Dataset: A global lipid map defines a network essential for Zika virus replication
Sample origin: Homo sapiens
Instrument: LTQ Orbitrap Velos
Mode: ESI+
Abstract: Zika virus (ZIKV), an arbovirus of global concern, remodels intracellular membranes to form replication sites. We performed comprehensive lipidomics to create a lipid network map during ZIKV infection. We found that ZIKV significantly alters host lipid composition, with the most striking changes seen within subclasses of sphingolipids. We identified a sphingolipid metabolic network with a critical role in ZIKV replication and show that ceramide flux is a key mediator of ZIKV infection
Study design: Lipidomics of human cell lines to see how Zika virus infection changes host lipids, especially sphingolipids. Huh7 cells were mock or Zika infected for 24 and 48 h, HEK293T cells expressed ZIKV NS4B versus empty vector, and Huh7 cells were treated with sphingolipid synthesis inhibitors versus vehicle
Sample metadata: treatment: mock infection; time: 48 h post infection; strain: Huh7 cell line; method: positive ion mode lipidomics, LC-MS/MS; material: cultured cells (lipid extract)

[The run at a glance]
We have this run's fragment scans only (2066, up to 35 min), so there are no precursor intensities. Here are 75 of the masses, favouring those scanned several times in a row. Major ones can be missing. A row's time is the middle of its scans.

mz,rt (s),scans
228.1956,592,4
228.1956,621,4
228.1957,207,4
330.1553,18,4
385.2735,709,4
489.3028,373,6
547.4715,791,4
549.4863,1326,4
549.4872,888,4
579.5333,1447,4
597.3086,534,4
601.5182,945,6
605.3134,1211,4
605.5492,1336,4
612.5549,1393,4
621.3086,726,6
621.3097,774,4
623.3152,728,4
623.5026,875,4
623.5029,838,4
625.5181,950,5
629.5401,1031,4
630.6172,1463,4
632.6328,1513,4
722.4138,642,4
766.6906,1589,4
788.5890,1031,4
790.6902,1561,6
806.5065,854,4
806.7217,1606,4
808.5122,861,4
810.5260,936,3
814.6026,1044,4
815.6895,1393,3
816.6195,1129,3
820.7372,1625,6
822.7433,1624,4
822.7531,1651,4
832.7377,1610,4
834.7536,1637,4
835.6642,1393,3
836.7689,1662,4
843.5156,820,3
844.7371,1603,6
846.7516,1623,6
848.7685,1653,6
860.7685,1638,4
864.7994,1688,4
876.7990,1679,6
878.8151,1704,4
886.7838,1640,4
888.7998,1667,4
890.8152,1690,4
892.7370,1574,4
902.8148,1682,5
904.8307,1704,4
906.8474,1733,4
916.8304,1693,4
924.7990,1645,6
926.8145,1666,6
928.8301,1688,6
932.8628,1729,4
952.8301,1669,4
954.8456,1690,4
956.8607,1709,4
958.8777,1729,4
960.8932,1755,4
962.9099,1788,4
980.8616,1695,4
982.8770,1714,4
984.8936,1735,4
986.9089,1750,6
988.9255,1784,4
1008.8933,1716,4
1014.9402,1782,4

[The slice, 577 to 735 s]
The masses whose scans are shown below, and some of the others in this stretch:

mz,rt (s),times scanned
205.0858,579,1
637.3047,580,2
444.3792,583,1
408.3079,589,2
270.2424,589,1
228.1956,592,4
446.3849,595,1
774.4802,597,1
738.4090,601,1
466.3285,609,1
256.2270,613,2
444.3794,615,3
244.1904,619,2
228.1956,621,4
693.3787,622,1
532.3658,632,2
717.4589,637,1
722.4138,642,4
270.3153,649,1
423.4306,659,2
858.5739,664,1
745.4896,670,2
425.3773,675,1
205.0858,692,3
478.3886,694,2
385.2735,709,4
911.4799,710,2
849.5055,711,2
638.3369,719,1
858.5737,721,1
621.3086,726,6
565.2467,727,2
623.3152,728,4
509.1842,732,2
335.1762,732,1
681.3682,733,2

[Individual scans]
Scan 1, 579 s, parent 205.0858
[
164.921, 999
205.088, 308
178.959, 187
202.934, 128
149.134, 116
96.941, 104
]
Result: Likely inorganic or metal-containing ion. This scan alone may not settle the call.

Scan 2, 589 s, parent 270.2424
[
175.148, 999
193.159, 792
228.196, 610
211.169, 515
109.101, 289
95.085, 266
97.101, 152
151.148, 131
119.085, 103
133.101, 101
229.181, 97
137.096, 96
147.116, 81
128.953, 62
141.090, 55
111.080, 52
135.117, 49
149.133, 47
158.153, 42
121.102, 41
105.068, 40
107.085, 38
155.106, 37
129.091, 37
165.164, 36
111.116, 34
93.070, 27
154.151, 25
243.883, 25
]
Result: The ion is C16H32NO2+.
Peak assignments:
95.085 = C7H11+
97.101 = C7H13+
109.101 = C8H13+
111.080 = C7H11O+
119.085 = C9H11+
121.102 = C9H13+
133.101 = C10H13+
135.117 = C10H15+
137.096 = C9H13O+
141.090 = C8H13O2+
147.116 = C11H15+
151.148 = C11H19+
158.153 = C9H20NO+
175.148 = C13H19+
193.159 = C13H21O+
211.169 = C13H23O2+
228.196 = C13H26NO2+

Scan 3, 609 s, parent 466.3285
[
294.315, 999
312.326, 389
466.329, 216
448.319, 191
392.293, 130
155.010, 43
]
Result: Ion C23H49NO6P+, likely [M+H]+ of C23H48NO6P; structure open. Class: Glycerophospholipids.
Peak assignments:
155.010 = C3H8O5P+
294.315 = C20H40N+
312.326 = C20H42NO+
392.293 = C20H43NO4P+
448.319 = C23H47NO5P+
466.329 = C23H49NO6P+ (precursor)

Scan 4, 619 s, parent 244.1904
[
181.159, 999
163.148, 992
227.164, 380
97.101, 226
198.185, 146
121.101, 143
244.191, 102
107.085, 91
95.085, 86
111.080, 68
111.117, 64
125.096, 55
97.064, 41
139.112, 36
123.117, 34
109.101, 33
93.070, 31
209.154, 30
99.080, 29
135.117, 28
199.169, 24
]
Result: The ion is C13H26NO3+.
Peak assignments:
95.085 = C7H11+
97.064 = C6H9O+
97.101 = C7H13+
107.085 = C8H11+
111.080 = C7H11O+
111.117 = C8H15+
121.101 = C9H13+
125.096 = C8H13O+
163.148 = C12H19+
181.159 = C12H21O+
198.185 = C12H24NO+
227.164 = C13H23O3+
244.191 = C13H26NO3+ (precursor)

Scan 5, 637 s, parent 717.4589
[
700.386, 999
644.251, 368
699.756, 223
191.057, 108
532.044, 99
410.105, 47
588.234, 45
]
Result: Ion formula probably C42H61N4O6+. This scan alone may not settle the call. Much of the strong signal is not assigned to this ion.

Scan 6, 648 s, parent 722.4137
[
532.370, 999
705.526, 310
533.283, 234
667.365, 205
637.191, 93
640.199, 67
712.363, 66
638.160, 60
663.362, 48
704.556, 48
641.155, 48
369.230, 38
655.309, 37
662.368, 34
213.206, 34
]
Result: Ion formula probably C42H57N3NaO6+. This scan alone may not settle the call.

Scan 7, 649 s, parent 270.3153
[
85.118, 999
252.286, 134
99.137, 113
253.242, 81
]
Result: The ion is C18H40N+.

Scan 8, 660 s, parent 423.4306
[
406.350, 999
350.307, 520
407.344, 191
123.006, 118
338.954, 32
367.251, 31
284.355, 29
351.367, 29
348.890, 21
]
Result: The ion is C27H55N2O+. This scan alone may not settle the call. Much of the strong signal is not assigned to this ion.

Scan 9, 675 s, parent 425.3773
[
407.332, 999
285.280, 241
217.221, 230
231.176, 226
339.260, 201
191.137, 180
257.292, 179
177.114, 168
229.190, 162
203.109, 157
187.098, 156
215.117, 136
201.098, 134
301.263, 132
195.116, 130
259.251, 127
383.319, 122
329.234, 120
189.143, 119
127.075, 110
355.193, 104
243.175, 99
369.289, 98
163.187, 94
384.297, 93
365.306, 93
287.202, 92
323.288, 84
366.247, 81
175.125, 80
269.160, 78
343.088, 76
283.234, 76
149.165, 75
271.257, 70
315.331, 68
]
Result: Small ions: 127.075 C7H11O2+.

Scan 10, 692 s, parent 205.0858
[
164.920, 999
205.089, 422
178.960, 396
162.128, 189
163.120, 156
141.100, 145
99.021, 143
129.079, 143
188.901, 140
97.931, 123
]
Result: Likely inorganic or metal-containing ion. This scan alone may not settle the call.

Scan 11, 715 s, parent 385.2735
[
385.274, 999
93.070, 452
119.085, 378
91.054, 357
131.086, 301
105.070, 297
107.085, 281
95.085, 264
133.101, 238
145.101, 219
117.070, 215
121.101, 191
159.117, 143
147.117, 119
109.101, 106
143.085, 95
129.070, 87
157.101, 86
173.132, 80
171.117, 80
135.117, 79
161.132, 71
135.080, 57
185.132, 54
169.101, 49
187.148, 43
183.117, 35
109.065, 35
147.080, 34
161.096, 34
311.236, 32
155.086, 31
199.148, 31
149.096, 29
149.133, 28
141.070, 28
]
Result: The ion is C25H37O3+.
Peak assignments:
91.054 = C7H7+
93.070 = C7H9+
95.085 = C7H11+
105.070 = C8H9+
107.085 = C8H11+
109.065 = C7H9O+
109.101 = C8H13+
117.070 = C9H9+
119.085 = C9H11+
121.101 = C9H13+
129.070 = C10H9+
131.086 = C10H11+
133.101 = C10H13+
135.080 = C9H11O+
135.117 = C10H15+
141.070 = C11H9+
143.085 = C11H11+
145.101 = C11H13+
147.080 = C10H11O+
147.117 = C11H15+
149.096 = C10H13O+
149.133 = C11H17+
155.086 = C12H11+
157.101 = C12H13+
159.117 = C12H15+
161.096 = C11H13O+
161.132 = C12H17+
169.101 = C13H13+
171.117 = C13H15+
173.132 = C13H17+
183.117 = C14H15+
185.132 = C14H17+
187.148 = C14H19+
199.148 = C15H19+
311.236 = C22H31O+
385.274 = C25H37O3+ (precursor)

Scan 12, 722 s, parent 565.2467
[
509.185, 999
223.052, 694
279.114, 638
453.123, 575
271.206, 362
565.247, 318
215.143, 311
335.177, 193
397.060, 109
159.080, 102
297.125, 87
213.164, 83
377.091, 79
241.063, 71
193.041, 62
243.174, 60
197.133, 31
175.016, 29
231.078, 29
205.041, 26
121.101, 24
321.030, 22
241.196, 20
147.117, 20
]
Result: Ion formula probably C29H43O7P2+.
Peak assignments:
159.080 = C11H11O+
213.164 = C16H21+
215.143 = C15H19O+
223.052 = C11H12O3P+
241.063 = C11H14O4P+
243.174 = C17H23O+
271.206 = C19H27O+
279.114 = C15H20O3P+
297.125 = C15H22O4P+
335.177 = C19H28O3P+
377.091 = C15H23O7P2+
397.060 = C17H19O7P2+
453.123 = C21H27O7P2+
509.185 = C25H35O7P2+
565.247 = C29H43O7P2+ (precursor)

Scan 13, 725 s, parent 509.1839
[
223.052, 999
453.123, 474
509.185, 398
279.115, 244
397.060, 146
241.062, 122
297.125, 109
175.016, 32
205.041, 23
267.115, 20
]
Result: Likely metal adduct ion.

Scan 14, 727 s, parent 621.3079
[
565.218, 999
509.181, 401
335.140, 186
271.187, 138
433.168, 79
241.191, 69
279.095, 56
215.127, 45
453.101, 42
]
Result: The ion is C33H51O7P2+. This scan alone may not settle the call. Much of the strong signal is not assigned to this ion.

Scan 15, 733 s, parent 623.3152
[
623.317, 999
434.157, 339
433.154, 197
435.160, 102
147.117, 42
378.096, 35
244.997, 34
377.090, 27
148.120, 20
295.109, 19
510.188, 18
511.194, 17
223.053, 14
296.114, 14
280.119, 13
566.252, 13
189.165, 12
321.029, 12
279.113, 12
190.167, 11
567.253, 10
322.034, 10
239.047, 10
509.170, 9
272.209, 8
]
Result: Ion formula probably C33H51O7P2+. The selected precursor is its M+2 isotope peak.

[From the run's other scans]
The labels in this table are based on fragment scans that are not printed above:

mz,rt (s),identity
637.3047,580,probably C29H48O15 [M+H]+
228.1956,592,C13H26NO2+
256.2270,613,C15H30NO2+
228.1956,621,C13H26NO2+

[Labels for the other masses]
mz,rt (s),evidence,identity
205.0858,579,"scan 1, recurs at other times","probably an inorganic or metal-containing ion (perhaps background, or a peak's tail)"
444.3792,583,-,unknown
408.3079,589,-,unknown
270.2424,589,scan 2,C16H32NO2+
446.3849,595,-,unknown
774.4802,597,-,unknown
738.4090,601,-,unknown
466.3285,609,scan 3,probably C23H48NO6P [M+H]+
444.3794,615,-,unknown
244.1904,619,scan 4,C13H26NO3+
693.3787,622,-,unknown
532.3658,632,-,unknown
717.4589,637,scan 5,tentatively C42H61N4O6+ (the spectrum may be mixed)
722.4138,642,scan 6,tentatively C42H57N3NaO6+
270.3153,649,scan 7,probably C18H40N+
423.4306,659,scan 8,probably C27H55N2O+ (the spectrum may be mixed)
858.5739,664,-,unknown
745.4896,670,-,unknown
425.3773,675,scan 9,unknown
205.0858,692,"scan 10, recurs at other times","probably an inorganic or metal-containing ion (perhaps background, or a peak's tail)"
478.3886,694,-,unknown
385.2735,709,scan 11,C25H37O3+
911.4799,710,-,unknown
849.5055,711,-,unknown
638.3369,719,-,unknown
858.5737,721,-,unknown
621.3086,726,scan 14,probably C33H51O7P2+ (the spectrum may be mixed)
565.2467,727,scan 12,tentatively C29H43O7P2+
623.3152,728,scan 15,perhaps an isotope peak of C33H51O7P2+
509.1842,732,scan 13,probably a metal adduct ion
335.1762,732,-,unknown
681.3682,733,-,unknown